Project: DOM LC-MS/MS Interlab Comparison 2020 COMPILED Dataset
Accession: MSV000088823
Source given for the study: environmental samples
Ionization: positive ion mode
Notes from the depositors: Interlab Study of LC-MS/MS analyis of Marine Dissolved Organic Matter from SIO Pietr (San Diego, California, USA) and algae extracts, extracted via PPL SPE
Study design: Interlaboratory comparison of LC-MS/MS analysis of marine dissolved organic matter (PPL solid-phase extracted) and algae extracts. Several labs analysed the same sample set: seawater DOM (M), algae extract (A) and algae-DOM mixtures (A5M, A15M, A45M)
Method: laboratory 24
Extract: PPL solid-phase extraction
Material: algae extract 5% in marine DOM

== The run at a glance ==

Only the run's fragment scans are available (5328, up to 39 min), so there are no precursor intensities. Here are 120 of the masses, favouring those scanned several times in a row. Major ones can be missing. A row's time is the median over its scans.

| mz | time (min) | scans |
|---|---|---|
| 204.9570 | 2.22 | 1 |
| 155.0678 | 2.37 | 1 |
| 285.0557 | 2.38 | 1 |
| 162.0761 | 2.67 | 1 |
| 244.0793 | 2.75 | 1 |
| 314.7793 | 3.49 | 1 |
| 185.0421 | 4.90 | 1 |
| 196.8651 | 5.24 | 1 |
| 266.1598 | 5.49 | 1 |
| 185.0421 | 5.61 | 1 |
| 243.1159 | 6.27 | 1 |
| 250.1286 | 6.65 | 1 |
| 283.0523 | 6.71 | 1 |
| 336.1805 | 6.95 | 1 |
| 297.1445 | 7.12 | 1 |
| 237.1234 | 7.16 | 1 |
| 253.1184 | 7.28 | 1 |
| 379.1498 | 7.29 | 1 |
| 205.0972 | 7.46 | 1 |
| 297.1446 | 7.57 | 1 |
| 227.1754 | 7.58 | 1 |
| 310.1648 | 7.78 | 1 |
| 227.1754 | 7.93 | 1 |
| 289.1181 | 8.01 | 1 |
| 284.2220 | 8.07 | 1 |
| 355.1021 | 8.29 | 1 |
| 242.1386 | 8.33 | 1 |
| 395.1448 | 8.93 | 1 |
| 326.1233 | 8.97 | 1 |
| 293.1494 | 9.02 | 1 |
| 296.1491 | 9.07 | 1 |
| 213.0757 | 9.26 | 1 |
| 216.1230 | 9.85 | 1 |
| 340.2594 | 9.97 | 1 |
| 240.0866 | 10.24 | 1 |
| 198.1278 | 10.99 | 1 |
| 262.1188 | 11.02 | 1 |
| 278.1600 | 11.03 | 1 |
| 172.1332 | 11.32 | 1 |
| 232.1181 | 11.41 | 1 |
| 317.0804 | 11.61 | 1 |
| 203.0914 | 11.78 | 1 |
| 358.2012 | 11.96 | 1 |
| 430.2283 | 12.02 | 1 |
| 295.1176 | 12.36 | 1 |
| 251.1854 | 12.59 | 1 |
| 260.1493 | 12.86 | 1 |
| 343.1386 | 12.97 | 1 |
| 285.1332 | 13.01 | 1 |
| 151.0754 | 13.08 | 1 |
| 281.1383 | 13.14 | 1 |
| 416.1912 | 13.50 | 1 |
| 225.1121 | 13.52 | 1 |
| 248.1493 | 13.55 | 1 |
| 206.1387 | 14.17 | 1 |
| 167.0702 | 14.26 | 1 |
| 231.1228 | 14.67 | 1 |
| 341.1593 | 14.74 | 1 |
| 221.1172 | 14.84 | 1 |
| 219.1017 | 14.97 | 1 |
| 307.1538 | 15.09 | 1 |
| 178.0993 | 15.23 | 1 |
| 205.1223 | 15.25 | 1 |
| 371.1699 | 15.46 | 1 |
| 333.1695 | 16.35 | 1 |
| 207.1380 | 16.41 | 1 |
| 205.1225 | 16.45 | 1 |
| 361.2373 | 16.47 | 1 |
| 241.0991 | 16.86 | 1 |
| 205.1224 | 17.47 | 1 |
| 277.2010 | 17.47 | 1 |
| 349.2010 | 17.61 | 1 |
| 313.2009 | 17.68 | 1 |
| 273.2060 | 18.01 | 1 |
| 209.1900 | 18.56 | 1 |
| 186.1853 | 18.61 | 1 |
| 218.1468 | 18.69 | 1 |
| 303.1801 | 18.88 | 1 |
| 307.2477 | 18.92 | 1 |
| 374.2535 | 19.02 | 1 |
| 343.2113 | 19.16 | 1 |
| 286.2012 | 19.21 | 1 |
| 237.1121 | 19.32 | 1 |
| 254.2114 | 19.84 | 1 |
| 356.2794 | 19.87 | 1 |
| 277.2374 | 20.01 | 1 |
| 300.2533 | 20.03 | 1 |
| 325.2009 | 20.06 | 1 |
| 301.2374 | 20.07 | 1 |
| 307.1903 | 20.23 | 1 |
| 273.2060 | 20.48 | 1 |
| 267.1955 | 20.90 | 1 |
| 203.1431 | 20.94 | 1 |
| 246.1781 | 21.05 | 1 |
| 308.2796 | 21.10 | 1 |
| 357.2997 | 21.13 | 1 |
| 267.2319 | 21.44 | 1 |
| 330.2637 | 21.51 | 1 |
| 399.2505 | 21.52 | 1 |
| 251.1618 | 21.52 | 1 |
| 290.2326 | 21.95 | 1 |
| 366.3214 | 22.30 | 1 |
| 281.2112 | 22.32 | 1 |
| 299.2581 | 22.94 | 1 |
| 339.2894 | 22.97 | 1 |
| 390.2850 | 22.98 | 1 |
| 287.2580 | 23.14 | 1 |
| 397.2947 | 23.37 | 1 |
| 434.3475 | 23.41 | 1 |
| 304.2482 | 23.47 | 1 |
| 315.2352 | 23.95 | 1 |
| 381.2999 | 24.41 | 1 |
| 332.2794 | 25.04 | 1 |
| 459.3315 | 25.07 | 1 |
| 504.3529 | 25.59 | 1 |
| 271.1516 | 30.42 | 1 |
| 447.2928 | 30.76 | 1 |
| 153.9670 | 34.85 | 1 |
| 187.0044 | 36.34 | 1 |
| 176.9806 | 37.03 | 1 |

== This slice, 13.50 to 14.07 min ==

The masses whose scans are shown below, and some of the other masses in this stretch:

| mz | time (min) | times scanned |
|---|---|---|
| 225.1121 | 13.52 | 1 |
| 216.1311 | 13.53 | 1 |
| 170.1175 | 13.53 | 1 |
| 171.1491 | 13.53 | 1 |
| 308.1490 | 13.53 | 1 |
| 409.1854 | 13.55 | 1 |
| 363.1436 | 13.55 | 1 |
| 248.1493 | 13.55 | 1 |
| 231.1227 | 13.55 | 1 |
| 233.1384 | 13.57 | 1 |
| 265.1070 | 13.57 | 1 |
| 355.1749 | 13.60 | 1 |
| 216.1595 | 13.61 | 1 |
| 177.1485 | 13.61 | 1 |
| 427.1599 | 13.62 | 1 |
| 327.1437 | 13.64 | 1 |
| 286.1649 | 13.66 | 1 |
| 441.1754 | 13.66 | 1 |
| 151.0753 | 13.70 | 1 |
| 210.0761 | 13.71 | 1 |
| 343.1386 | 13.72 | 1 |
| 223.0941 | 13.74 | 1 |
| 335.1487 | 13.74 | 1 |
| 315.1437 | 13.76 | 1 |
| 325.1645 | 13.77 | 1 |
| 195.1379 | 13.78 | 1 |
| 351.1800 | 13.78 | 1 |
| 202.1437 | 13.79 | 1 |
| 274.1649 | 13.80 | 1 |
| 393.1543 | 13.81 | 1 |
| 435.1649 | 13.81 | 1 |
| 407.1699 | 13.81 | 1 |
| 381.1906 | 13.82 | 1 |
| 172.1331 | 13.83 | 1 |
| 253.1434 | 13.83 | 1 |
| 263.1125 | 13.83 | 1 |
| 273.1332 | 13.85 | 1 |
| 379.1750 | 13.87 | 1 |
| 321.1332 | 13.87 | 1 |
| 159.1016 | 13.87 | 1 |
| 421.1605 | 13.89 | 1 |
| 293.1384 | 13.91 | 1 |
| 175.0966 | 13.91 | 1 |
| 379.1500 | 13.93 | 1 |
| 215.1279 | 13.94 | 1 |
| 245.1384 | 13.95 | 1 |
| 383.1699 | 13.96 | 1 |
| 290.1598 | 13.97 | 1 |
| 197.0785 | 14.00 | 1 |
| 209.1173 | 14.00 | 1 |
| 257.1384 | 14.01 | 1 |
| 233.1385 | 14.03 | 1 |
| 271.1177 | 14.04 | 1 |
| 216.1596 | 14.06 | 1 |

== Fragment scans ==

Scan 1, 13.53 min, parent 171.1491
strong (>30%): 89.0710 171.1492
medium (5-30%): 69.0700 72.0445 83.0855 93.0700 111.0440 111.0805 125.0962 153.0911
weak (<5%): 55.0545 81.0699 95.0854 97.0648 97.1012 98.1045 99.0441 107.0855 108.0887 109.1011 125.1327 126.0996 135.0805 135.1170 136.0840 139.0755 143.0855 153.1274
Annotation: [M+H]+ of C9H18N2O; a weak lead is 3-Cyclohexyl-1,1-dimethylurea, CN(C)C(=O)NC1CCCCC1 or something close to it. (p = 0.54).
Chance of each structure for C9H18N2O [M+H]+: 3-Cyclohexyl-1,1-dimethylurea, CN(C)C(=O)NC1CCCCC1 50% | none of these 50%
Peak formulas, by exact mass: 55.0545 C4H7+ loss of C5H12N2O | 69.0700 C5H9+ loss of C4H10N2O | 72.0445 C3H6NO+ loss of C6H13N | 81.0699 C6H9+ loss of C3H10N2O | 83.0855 C6H11+ loss of C3H8N2O | 89.0710 C3H9N2O+ loss of C6H10 | 93.0700 C7H9+ | 95.0854 C7H11+ loss of C2H8N2O | 97.0648 C6H9O+ loss of C3H10N2 | 97.1012 C7H13+ loss of C2H6N2O | 107.0855 C8H11+ | 109.1011 C8H13+ loss of CH6N2O | 111.0805 C7H11O+ loss of C2H8N2 | 125.0962 C8H13O+ loss of CH6N2 | 171.1492 C9H19N2O+ (precursor)

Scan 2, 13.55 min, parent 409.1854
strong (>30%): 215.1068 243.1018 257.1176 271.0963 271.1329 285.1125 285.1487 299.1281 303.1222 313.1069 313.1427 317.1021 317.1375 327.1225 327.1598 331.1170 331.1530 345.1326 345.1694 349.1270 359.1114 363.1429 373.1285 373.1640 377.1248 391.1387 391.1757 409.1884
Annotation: Ion C21H29O8+, likely [M+H]+ of C21H28O8; structure open. (p = 0.89).
Peak formulas, by exact mass: 215.1068 C14H15O2+ loss of C7H14O6 | 243.1018 C15H15O3+ loss of C6H14O5 | 257.1176 C16H17O3+ loss of C5H12O5 | 271.1329 C17H19O3+ loss of C4H10O5 | 285.1487 C18H21O3+ loss of C3H8O5 | 299.1281 C18H19O4+ | 303.1222 C17H19O5+ loss of C4H10O3 | 313.1069 C18H17O5+ | 313.1427 C19H21O4+ | 327.1225 C19H19O5+ | 327.1598 C20H23O4+ | 331.1170 C18H19O6+ | 345.1326 C19H21O6+ | 345.1694 C20H25O5+ loss of CH2O2 + H2O | 373.1640 C21H25O6+ loss of 2 H2O | 391.1757 C21H27O7+ loss of H2O | 409.1884 C21H29O8+ (precursor)

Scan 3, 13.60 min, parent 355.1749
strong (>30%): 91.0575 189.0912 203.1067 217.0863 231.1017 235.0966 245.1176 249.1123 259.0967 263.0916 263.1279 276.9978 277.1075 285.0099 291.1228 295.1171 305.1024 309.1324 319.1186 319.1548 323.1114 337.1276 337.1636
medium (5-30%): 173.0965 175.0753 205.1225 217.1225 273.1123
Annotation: Tentative composition C18H27O7+. (p = 0.72).
Peak formulas, by exact mass: 173.0965 C12H13O+ loss of C6H14O6 | 175.0753 C11H11O2+ loss of C7H16O5 | 189.0912 C12H13O2+ loss of C6H14O5 | 203.1067 C13H15O2+ loss of C5H12O5 | 205.1225 C13H17O2+ loss of C5H10O5 | 217.1225 C14H17O2+ loss of C4H10O5 | 235.0966 C13H15O4+ loss of C5H12O3 | 245.1176 C15H17O3+ | 249.1123 C14H17O4+ loss of C4H10O3 | 259.0967 C15H15O4+ | 263.1279 C15H19O4+ loss of C3H8O3 | 273.1123 C16H17O4+ | 277.1075 C15H17O5+ | 291.1228 C16H19O5+ | 295.1171 C15H19O6+ loss of C3H8O | 319.1548 C18H23O5+ loss of 2 H2O

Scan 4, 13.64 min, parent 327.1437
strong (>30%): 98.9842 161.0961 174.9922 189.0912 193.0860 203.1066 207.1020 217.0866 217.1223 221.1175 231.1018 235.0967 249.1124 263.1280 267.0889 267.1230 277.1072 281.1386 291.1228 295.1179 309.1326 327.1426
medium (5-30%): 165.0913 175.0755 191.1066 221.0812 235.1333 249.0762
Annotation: Ion C16H23O7+, likely [M+H]+ of C16H22O7; structure open. (p = 0.88).
Peak formulas, by exact mass: 161.0961 C11H13O+ loss of C5H10O6 | 165.0913 C10H13O2+ loss of C6H10O5 | 175.0755 C11H11O2+ loss of C5H12O5 | 189.0912 C12H13O2+ loss of C4H10O5 | 191.1066 C12H15O2+ loss of C4H8O5 | 193.0860 C11H13O3+ loss of C5H10O4 | 203.1066 C13H15O2+ loss of C3H8O5 | 207.1020 C12H15O3+ loss of C4H8O4 | 217.0866 C13H13O3+ | 217.1223 C14H17O2+ loss of C2H6O5 | 221.0812 C12H13O4+ loss of C4H10O3 | 221.1175 C13H17O3+ loss of C3H6O4 | 231.1018 C14H15O3+ | 235.0967 C13H15O4+ loss of C3H8O3 | 235.1333 C14H19O3+ loss of C2H4O4 | 249.0762 C13H13O5+ | 249.1124 C14H17O4+ loss of C2H6O3 | 263.1280 C15H19O4+ loss of CH2O2 + H2O | 267.1230 C14H19O5+ loss of C2H4O2 | 277.1072 C15H17O5+ | 281.1386 C15H21O5+ loss of CH2O2 | 291.1228 C16H19O5+ loss of 2 H2O | 295.1179 C15H19O6+ loss of CH4O | 309.1326 C16H21O6+ loss of H2O | 327.1426 C16H23O7+ (precursor)

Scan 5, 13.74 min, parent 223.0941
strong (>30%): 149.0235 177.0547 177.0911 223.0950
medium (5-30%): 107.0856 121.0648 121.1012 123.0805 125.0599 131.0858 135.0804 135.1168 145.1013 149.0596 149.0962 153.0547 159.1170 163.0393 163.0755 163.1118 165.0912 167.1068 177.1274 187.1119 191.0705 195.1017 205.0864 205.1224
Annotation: Ion formula C10H16NaO4+; adduct and structure open. This ion alone may not settle the call.

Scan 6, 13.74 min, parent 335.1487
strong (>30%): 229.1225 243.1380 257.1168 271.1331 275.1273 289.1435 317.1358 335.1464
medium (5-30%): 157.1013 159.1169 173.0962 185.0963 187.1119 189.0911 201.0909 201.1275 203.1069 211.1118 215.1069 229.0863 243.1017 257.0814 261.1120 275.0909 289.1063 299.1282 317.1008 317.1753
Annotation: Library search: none. No confident formula. Losses from the precursor: 2 H2O to 299.1282, CH2O2 to 289.1435, C2H4O2 to 275.1273, CH2O2 + H2O to 271.1331. Fragments with one fitting formula: 159.1169 C12H15+, 157.1013 C12H13+.

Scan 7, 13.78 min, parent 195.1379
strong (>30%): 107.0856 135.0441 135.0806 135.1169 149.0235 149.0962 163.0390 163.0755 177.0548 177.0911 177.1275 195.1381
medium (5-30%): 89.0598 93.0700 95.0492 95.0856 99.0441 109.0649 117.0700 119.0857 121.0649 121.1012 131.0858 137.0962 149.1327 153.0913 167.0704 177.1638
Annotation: Ion formula C12H19O2+; adduct and structure open. (p = 1.00).
Peak formulas, by exact mass: 93.0700 C7H9+ loss of C5H10O2 | 95.0492 C6H7O+ loss of C6H12O | 95.0856 C7H11+ loss of C5H8O2 | 99.0441 C5H7O2+ loss of C7H12 | 107.0856 C8H11+ loss of C4H8O2 | 109.0649 C7H9O+ loss of C5H10O | 117.0700 C9H9+ | 119.0857 C9H11+ loss of C3H8O2 | 121.0649 C8H9O+ loss of C4H10O | 121.1012 C9H13+ loss of C3H6O2 | 131.0858 C10H11+ | 135.0806 C9H11O+ loss of C3H8O | 135.1169 C10H15+ loss of C2H4O2 | 137.0962 C9H13O+ loss of C3H6O | 149.0962 C10H13O+ loss of C2H6O | 149.1327 C11H17+ loss of CH2O2 | 153.0913 C9H13O2+ loss of C3H6 | 177.1275 C12H17O+ loss of H2O | 195.1381 C12H19O2+ (precursor)

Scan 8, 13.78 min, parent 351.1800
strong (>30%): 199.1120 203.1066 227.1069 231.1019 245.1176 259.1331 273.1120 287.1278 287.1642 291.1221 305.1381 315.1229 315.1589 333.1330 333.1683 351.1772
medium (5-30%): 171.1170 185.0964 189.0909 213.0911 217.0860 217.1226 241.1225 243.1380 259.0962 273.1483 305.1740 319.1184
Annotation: Ion C19H27O6+, likely [M+H]+ of C19H26O6; structure open. (p = 0.71).
Peak formulas, by exact mass: 171.1170 C13H15+ loss of C6H12O6 | 185.0964 C13H13O+ loss of C6H14O5 | 189.0909 C12H13O2+ loss of C7H14O4 | 199.1120 C14H15O+ loss of C5H12O5 | 203.1066 C13H15O2+ loss of C6H12O4 | 217.0860 C13H13O3+ loss of C6H14O3 | 217.1226 C14H17O2+ loss of C5H10O4 | 231.1019 C14H15O3+ loss of C5H12O3 | 241.1225 C16H17O2+ | 243.1380 C16H19O2+ loss of C3H8O4 | 245.1176 C15H17O3+ loss of C4H10O3 | 259.1331 C16H19O3+ loss of C3H8O3 | 273.1120 C16H17O4+ | 273.1483 C17H21O3+ loss of C2H6O3 | 287.1278 C17H19O4+ | 287.1642 C18H23O3+ loss of CH2O2 + H2O | 291.1221 C16H19O5+ loss of C3H8O | 305.1381 C17H21O5+ loss of C2H6O | 305.1740 C18H25O4+ loss of CH2O2 | 315.1589 C19H23O4+ loss of 2 H2O | 351.1772 C19H27O6+ (precursor)

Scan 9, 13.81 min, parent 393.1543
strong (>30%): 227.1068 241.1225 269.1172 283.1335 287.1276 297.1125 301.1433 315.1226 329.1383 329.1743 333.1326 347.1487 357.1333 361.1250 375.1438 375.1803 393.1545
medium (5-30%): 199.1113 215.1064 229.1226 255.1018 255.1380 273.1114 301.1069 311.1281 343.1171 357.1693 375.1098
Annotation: Ion C20H25O8+, likely [M+H]+ of C20H24O8; structure open. (p = 0.89).
Peak formulas, by exact mass: 199.1113 C14H15O+ loss of C6H10O7 | 215.1064 C14H15O2+ loss of C6H10O6 | 227.1068 C15H15O2+ loss of C5H10O6 | 229.1226 C15H17O2+ loss of C5H8O6 | 241.1225 C16H17O2+ loss of C4H8O6 | 255.1018 C16H15O3+ loss of C4H10O5 | 255.1380 C17H19O2+ loss of C3H6O6 | 269.1172 C17H17O3+ loss of C3H8O5 | 273.1114 C16H17O4+ loss of C4H8O4 | 283.1335 C18H19O3+ loss of C2H6O5 | 287.1276 C17H19O4+ loss of C3H6O4 | 297.1125 C18H17O4+ | 301.1069 C17H17O5+ loss of C3H8O3 | 301.1433 C18H21O4+ loss of C2H4O4 | 311.1281 C19H19O4+ | 315.1226 C18H19O5+ loss of C2H6O3 | 329.1383 C19H21O5+ loss of CH2O2 + H2O | 333.1326 C18H21O6+ loss of C2H4O2 | 343.1171 C19H19O6+ | 347.1487 C19H23O6+ loss of CH2O2 | 357.1333 C20H21O6+ loss of 2 H2O | 375.1438 C20H23O7+ loss of H2O | 393.1545 C20H25O8+ (precursor)

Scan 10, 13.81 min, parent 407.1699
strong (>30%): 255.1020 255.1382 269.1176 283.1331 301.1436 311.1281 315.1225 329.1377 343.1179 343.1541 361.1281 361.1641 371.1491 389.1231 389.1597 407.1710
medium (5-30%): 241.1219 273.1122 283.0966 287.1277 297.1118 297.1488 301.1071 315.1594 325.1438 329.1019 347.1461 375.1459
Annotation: Ion C21H27O8+, likely [M+H]+ of C21H26O8; structure open. (p = 0.85).
Peak formulas, by exact mass: 241.1219 C16H17O2+ loss of C5H10O6 | 255.1020 C16H15O3+ loss of C5H12O5 | 255.1382 C17H19O2+ loss of C4H8O6 | 269.1176 C17H17O3+ loss of C4H10O5 | 273.1122 C16H17O4+ loss of C5H10O4 | 283.1331 C18H19O3+ loss of C3H8O5 | 287.1277 C17H19O4+ loss of C4H8O4 | 297.1118 C18H17O4+ | 297.1488 C19H21O3+ loss of C2H6O5 | 301.1071 C17H17O5+ loss of C4H10O3 | 301.1436 C18H21O4+ loss of C3H6O4 | 311.1281 C19H19O4+ | 315.1225 C18H19O5+ loss of C3H8O3 | 315.1594 C19H23O4+ loss of C2H4O4 | 325.1438 C20H21O4+ | 329.1019 C18H17O6+ | 329.1377 C19H21O5+ loss of C2H6O3 | 343.1179 C19H19O6+ | 343.1541 C20H23O5+ loss of CH2O2 + H2O | 361.1281 C19H21O7+ loss of C2H6O | 361.1641 C20H25O6+ loss of CH2O2 | 371.1491 C21H23O6+ loss of 2 H2O | 389.1597 C21H25O7+ loss of H2O | 407.1710 C21H27O8+ (precursor)

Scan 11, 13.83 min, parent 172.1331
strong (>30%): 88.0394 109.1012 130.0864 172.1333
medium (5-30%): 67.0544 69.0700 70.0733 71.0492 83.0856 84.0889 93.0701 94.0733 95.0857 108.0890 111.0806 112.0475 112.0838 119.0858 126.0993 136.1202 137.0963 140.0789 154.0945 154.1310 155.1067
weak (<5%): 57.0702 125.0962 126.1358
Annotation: Ion formula C9H18NO2+; adduct and structure open. (p = 0.99).
Peak formulas, by exact mass: 57.0702 C4H9+ loss of C5H9NO2 | 67.0544 C5H7+ loss of C4H11NO2 | 69.0700 C5H9+ loss of C4H9NO2 | 71.0492 C4H7O+ loss of C5H11NO | 83.0856 C6H11+ loss of C3H7NO2 | 88.0394 C3H6NO2+ loss of C6H12 | 93.0701 C7H9+ | 95.0857 C7H11+ loss of C2H7NO2 | 109.1012 C8H13+ loss of CH5NO2 | 111.0806 C7H11O+ loss of C2H7NO | 119.0858 C9H11+ loss of 2 H2O + NH3 | 125.0962 C8H13O+ loss of CH5NO | 130.0864 C6H12NO2+ loss of C3H6 | 137.0963 C9H13O+ loss of H2O + NH3 | 155.1067 C9H15O2+ loss of NH3 | 172.1333 C9H18NO2+ (precursor)

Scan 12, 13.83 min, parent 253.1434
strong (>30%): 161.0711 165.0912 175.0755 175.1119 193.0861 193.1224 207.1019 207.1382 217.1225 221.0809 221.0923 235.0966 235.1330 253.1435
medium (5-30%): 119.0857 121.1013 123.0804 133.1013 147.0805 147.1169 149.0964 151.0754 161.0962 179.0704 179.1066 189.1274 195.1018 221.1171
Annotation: Ion formula C14H21O4+; adduct and structure open. (p = 0.98).
Peak formulas, by exact mass: 119.0857 C9H11+ loss of C5H10O4 | 121.1013 C9H13+ loss of C5H8O4 | 123.0804 C8H11O+ loss of C6H10O3 | 133.1013 C10H13+ loss of C4H8O4 | 147.0805 C10H11O+ loss of C4H10O3 | 147.1169 C11H15+ loss of C3H6O4 | 149.0964 C10H13O+ loss of C4H8O3 | 151.0754 C9H11O2+ loss of C5H10O2 | 161.0962 C11H13O+ loss of C3H8O3 | 165.0912 C10H13O2+ loss of C4H8O2 | 175.0755 C11H11O2+ | 175.1119 C12H15O+ loss of C2H6O3 | 179.0704 C10H11O3+ loss of C4H10O | 179.1066 C11H15O2+ loss of C3H6O2 | 189.1274 C13H17O+ loss of CH2O2 + H2O | 193.0861 C11H13O3+ loss of C3H8O | 193.1224 C12H17O2+ loss of C2H4O2 | 195.1018 C11H15O3+ loss of C3H6O | 207.1019 C12H15O3+ loss of C2H6O | 207.1382 C13H19O2+ loss of CH2O2 | 217.1225 C14H17O2+ loss of 2 H2O | 221.1171 C13H17O3+ loss of CH4O | 235.1330 C14H19O3+ loss of H2O | 253.1435 C14H21O4+ (precursor)

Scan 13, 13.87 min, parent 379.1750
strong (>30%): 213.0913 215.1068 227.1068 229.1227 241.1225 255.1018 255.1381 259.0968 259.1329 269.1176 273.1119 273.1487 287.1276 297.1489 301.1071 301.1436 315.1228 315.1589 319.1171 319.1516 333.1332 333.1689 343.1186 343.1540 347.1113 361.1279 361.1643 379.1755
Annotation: Ion C20H27O7+, likely [M+H]+ of C20H26O7; structure open. (p = 0.94).
Peak formulas, by exact mass: 213.0913 C14H13O2+ loss of C6H14O5 | 215.1068 C14H15O2+ loss of C6H12O5 | 227.1068 C15H15O2+ loss of C5H12O5 | 229.1227 C15H17O2+ loss of C5H10O5 | 241.1225 C16H17O2+ loss of C4H10O5 | 255.1381 C17H19O2+ loss of C3H8O5 | 259.0968 C15H15O4+ loss of C5H12O3 | 259.1329 C16H19O3+ loss of C4H8O4 | 269.1176 C17H17O3+ | 273.1119 C16H17O4+ loss of C4H10O3 | 273.1487 C17H21O3+ loss of C3H6O4 | 287.1276 C17H19O4+ loss of C3H8O3 | 297.1489 C19H21O3+ | 301.1071 C17H17O5+ | 301.1436 C18H21O4+ loss of C2H6O3 | 315.1228 C18H19O5+ | 315.1589 C19H23O4+ loss of CH2O2 + H2O | 319.1171 C17H19O6+ loss of C3H8O | 333.1332 C18H21O6+ loss of C2H6O | 343.1540 C20H23O5+ loss of 2 H2O | 361.1643 C20H25O6+ loss of H2O | 379.1755 C20H27O7+ (precursor)

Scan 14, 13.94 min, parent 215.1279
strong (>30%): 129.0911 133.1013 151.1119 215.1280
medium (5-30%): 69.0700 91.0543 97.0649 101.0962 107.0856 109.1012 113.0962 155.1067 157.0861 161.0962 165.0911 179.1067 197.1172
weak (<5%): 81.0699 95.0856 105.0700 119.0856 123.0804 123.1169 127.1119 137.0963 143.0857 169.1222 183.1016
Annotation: Ion formula C11H19O4+; adduct and structure open. (p = 0.99).
Peak formulas, by exact mass: 69.0700 C5H9+ loss of C6H10O4 | 81.0699 C6H9+ loss of C5H10O4 | 91.0543 C7H7+ | 95.0856 C7H11+ loss of C4H8O4 | 97.0649 C6H9O+ loss of C5H10O3 | 101.0962 C6H13O+ loss of C5H6O3 | 105.0700 C8H9+ | 107.0856 C8H11+ loss of C3H8O4 | 109.1012 C8H13+ loss of C3H6O4 | 113.0962 C7H13O+ loss of C4H6O3 | 119.0856 C9H11+ | 123.0804 C8H11O+ loss of C3H8O3 | 123.1169 C9H15+ loss of C2H4O4 | 127.1119 C8H15O+ loss of C3H4O3 | 129.0911 C7H13O2+ loss of C4H6O2 | 133.1013 C10H13+ | 137.0963 C9H13O+ loss of C2H6O3 | 143.0857 C11H11+ | 151.1119 C10H15O+ loss of CH2O2 + H2O | 155.1067 C9H15O2+ loss of C2H4O2 | 157.0861 C8H13O3+ loss of C3H6O | 161.0962 C11H13O+ loss of 3 H2O | 165.0911 C10H13O2+ | 169.1222 C10H17O2+ loss of CH2O2 | 179.1067 C11H15O2+ loss of 2 H2O | 183.1016 C10H15O3+ loss of CH4O | 197.1172 C11H17O3+ loss of H2O | 215.1280 C11H19O4+ (precursor)

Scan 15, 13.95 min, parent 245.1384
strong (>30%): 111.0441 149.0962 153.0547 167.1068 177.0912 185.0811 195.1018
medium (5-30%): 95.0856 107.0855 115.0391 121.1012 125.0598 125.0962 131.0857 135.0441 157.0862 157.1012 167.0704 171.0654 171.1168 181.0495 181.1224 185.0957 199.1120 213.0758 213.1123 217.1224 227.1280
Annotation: Ion C12H21O5+, likely [M+H]+ of C12H20O5; structure open. (p = 0.96).
Peak formulas, by exact mass: 95.0856 C7H11+ loss of C5H10O5 | 107.0855 C8H11+ loss of C4H10O5 | 111.0441 C6H7O2+ loss of C6H14O3 | 115.0391 C5H7O3+ loss of C7H14O2 | 121.1012 C9H13+ loss of C3H8O5 | 125.0598 C7H9O2+ loss of C5H12O3 | 125.0962 C8H13O+ loss of C4H8O4 | 131.0857 C10H11+ | 149.0962 C10H13O+ | 157.0862 C8H13O3+ loss of C4H8O2 | 167.0704 C9H11O3+ | 167.1068 C10H15O2+ loss of C2H6O3 | 171.0654 C8H11O4+ loss of C4H10O | 177.0912 C11H13O2+ | 181.1224 C11H17O2+ loss of CH2O2 + H2O | 185.0811 C9H13O4+ loss of C3H8O | 195.1018 C11H15O3+ | 213.1123 C11H17O4+ loss of CH4O | 227.1280 C12H19O4+ loss of H2O

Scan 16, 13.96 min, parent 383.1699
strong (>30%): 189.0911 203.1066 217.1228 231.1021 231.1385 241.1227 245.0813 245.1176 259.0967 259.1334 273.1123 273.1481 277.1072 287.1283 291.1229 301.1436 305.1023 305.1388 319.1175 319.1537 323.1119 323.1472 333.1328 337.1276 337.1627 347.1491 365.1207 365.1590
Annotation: Ion C19H27O8+, likely [M+H]+ of C19H26O8; structure open. (p = 0.95).
Peak formulas, by exact mass: 189.0911 C12H13O2+ loss of C7H14O6 | 203.1066 C13H15O2+ loss of C6H12O6 | 217.1228 C14H17O2+ loss of C5H10O6 | 231.1021 C14H15O3+ loss of C5H12O5 | 231.1385 C15H19O2+ loss of C4H8O6 | 241.1227 C16H17O2+ | 245.1176 C15H17O3+ loss of C4H10O5 | 259.1334 C16H19O3+ loss of C3H8O5 | 273.1123 C16H17O4+ | 273.1481 C17H21O3+ loss of C2H6O5 | 277.1072 C15H17O5+ loss of C4H10O3 | 287.1283 C17H19O4+ | 291.1229 C16H19O5+ loss of C3H8O3 | 301.1436 C18H21O4+ | 305.1023 C16H17O6+ | 305.1388 C17H21O5+ loss of C2H6O3 | 319.1175 C17H19O6+ | 319.1537 C18H23O5+ loss of CH2O2 + H2O | 323.1119 C16H19O7+ loss of C3H8O | 333.1328 C18H21O6+ | 337.1276 C17H21O7+ loss of C2H6O | 347.1491 C19H23O6+ loss of 2 H2O | 365.1590 C19H25O7+ loss of H2O

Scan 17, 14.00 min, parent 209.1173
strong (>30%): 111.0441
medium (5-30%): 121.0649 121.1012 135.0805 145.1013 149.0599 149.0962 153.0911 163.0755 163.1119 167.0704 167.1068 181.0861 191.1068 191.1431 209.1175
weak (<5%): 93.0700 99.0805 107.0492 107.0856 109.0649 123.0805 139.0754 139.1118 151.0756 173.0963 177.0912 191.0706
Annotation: Ion formula C12H17O3+; adduct and structure open. (p = 1.00).
Peak formulas, by exact mass: 107.0492 C7H7O+ loss of C5H10O2 | 107.0856 C8H11+ loss of C4H6O3 | 111.0441 C6H7O2+ loss of C6H10O | 121.0649 C8H9O+ loss of C4H8O2 | 121.1012 C9H13+ loss of C3H4O3 | 135.0805 C9H11O+ loss of C3H6O2 | 139.0754 C8H11O2+ loss of C4H6O | 145.1013 C11H13+ loss of CH2O2 + H2O | 149.0599 C9H9O2+ loss of C3H8O | 149.0962 C10H13O+ loss of C2H4O2 | 153.0911 C9H13O2+ loss of C3H4O | 163.0755 C10H11O2+ loss of C2H6O | 163.1119 C11H15O+ loss of CH2O2 | 167.0704 C9H11O3+ loss of C3H6 | 167.1068 C10H15O2+ loss of C2H2O | 173.0963 C12H13O+ loss of 2 H2O | 177.0912 C11H13O2+ loss of CH4O | 181.0861 C10H13O3+ loss of C2H4 | 191.1068 C12H15O2+ loss of H2O | 209.1175 C12H17O3+ (precursor)

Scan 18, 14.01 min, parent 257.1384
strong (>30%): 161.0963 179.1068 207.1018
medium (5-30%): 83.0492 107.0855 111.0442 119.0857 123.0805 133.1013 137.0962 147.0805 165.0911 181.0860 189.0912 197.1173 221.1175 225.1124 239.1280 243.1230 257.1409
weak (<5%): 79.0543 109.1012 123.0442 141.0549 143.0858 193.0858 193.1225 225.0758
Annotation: Ion C13H21O5+, likely [M+H]+ of C13H20O5; structure open. (p = 0.88).
Peak formulas, by exact mass: 83.0492 C5H7O+ loss of C8H14O4 | 107.0855 C8H11+ loss of C5H10O5 | 111.0442 C6H7O2+ loss of C7H14O3 | 119.0857 C9H11+ loss of C4H10O5 | 123.0805 C8H11O+ loss of C5H10O4 | 133.1013 C10H13+ loss of C3H8O5 | 137.0962 C9H13O+ loss of C4H8O4 | 141.0549 C7H9O3+ loss of C6H12O2 | 147.0805 C10H11O+ | 161.0963 C11H13O+ | 165.0911 C10H13O2+ loss of C3H8O3 | 179.1068 C11H15O2+ loss of C2H6O3 | 181.0860 C10H13O3+ loss of C3H8O2 | 189.0912 C12H13O2+ | 193.0858 C11H13O3+ | 197.1173 C11H17O3+ loss of C2H4O2 | 207.1018 C12H15O3+ | 221.1175 C13H17O3+ loss of 2 H2O | 225.1124 C12H17O4+ loss of CH4O | 239.1280 C13H19O4+ loss of H2O | 243.1230 C12H19O5+ loss of CH2 | 257.1409 C13H21O5+ (precursor)

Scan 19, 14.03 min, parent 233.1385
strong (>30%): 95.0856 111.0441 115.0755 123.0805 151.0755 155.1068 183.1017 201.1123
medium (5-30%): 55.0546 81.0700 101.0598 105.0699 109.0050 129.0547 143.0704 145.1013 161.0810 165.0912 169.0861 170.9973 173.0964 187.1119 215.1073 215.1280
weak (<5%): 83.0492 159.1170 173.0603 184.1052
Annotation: Ion C11H21O5+, likely [M+H]+ of C11H20O5; structure open. (p = 0.99).
Peak formulas, by exact mass: 55.0546 C4H7+ loss of C7H14O5 | 81.0700 C6H9+ loss of C5H12O5 | 83.0492 C5H7O+ loss of C6H14O4 | 95.0856 C7H11+ loss of C4H10O5 | 101.0598 C5H9O2+ loss of C6H12O3 | 105.0699 C8H9+ | 111.0441 C6H7O2+ | 115.0755 C6H11O2+ loss of C5H10O3 | 123.0805 C8H11O+ | 129.0547 C6H9O3+ loss of C5H12O2 | 143.0704 C7H11O3+ loss of C4H10O2 | 151.0755 C9H11O2+ | 155.1068 C9H15O2+ loss of C2H6O3 | 161.0810 C7H13O4+ loss of C4H8O | 165.0912 C10H13O2+ | 169.0861 C9H13O3+ | 183.1017 C10H15O3+ | 201.1123 C10H17O4+ loss of CH4O | 215.1280 C11H19O4+ loss of H2O

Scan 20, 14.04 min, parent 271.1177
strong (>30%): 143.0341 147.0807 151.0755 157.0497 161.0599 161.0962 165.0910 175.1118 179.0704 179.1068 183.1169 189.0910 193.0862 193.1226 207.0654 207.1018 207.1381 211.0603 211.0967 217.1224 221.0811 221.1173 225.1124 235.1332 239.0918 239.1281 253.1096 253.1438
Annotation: Ion formula C13H19O6+; adduct and structure open. (p = 1.00).
Peak formulas, by exact mass: 143.0341 C6H7O4+ loss of C7H12O2 | 147.0807 C10H11O+ loss of C3H8O5 | 151.0755 C9H11O2+ loss of C4H8O4 | 157.0497 C7H9O4+ loss of C6H10O2 | 161.0599 C10H9O2+ | 161.0962 C11H13O+ loss of C2H6O5 | 165.0910 C10H13O2+ loss of C3H6O4 | 175.1118 C12H15O+ loss of CH4O5 | 179.0704 C10H11O3+ loss of C3H8O3 | 179.1068 C11H15O2+ loss of C2H4O4 | 189.0910 C12H13O2+ | 193.0862 C11H13O3+ loss of C2H6O3 | 193.1226 C12H17O2+ loss of CH2O4 | 207.0654 C11H11O4+ | 207.1018 C12H15O3+ loss of CH2O2 + H2O | 211.0603 C10H11O5+ loss of C3H8O | 211.0967 C11H15O4+ loss of C2H4O2 | 221.0811 C12H13O4+ | 225.1124 C12H17O4+ loss of CH2O2 | 239.0918 C12H15O5+ loss of CH4O

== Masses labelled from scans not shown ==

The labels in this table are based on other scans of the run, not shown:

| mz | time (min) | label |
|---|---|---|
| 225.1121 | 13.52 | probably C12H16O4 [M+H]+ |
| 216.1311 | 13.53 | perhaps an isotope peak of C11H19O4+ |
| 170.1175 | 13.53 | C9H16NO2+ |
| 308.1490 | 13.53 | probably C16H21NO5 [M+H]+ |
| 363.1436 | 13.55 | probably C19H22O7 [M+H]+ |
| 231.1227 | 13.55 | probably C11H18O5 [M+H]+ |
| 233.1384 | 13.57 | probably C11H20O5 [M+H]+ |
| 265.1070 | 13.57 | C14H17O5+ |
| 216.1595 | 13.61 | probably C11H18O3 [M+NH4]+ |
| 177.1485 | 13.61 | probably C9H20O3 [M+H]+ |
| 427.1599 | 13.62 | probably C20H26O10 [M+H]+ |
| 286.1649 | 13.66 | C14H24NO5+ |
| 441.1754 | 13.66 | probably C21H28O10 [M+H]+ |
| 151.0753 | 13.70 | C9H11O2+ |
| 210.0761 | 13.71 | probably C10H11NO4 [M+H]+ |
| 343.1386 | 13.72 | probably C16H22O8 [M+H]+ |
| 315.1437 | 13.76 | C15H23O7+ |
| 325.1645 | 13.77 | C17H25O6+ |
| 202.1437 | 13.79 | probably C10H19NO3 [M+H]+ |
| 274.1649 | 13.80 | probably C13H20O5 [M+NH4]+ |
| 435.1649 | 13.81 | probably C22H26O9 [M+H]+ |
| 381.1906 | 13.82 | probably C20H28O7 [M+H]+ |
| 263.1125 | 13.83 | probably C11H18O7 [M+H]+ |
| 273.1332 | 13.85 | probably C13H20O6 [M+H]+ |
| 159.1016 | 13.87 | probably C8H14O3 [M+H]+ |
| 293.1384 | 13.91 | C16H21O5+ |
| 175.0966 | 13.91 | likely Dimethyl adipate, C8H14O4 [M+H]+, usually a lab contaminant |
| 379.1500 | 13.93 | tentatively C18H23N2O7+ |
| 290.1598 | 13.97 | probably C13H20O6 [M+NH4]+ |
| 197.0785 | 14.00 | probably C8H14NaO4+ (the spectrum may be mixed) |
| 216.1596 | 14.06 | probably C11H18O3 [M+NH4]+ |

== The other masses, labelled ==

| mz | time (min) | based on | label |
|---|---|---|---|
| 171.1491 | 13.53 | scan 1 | tentatively 3-Cyclohexyl-1,1-dimethylurea or an isomer, C9H18N2O [M+H]+ |
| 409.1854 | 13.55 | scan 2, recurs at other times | probably C21H28O8 [M+H]+ (perhaps background, or a peak's tail) |
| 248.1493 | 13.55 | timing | probably [M+NH4]+ of the molecule that gives 231.1227 (C11H18O5) |
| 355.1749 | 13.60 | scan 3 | tentatively C18H27O7+ |
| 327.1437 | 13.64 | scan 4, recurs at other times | probably C16H22O7 [M+H]+ (perhaps background, or a peak's tail) |
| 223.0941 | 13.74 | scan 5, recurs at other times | probably C10H16NaO4+ (perhaps background, or a peak's tail) |
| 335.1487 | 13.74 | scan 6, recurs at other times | unknown (perhaps background, or a peak's tail) |
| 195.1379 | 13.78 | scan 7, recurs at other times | C12H19O2+ (perhaps background, or a peak's tail) |
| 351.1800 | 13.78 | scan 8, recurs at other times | probably C19H26O6 [M+H]+ (perhaps background, or a peak's tail) |
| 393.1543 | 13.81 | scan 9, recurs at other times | probably C20H24O8 [M+H]+ (perhaps background, or a peak's tail) |
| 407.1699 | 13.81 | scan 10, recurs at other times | probably C21H26O8 [M+H]+ (perhaps background, or a peak's tail) |
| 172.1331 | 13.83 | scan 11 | C9H18NO2+ |
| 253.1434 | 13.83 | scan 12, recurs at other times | C14H21O4+ (perhaps background, or a peak's tail) |
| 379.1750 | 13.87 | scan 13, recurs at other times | probably C20H26O7 [M+H]+ (perhaps background, or a peak's tail) |
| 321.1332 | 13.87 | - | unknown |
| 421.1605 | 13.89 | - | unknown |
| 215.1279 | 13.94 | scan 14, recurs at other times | C11H19O4+ (perhaps background, or a peak's tail) |
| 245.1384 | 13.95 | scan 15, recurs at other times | probably C12H20O5 [M+H]+ (perhaps background, or a peak's tail) |
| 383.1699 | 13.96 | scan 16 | probably C19H26O8 [M+H]+ |
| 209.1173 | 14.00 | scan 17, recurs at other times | C12H17O3+ (perhaps background, or a peak's tail) |
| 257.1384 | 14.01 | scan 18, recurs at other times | probably C13H20O5 [M+H]+ (perhaps background, or a peak's tail) |
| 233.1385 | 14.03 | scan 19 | probably C11H20O5 [M+H]+ |
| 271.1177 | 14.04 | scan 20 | C13H19O6+ |

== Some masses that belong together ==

- At 13.55 min, 2 masses probably come from one molecule, C11H18O5: 231.1227 [M+H]+ and 248.1493 [M+NH4]+.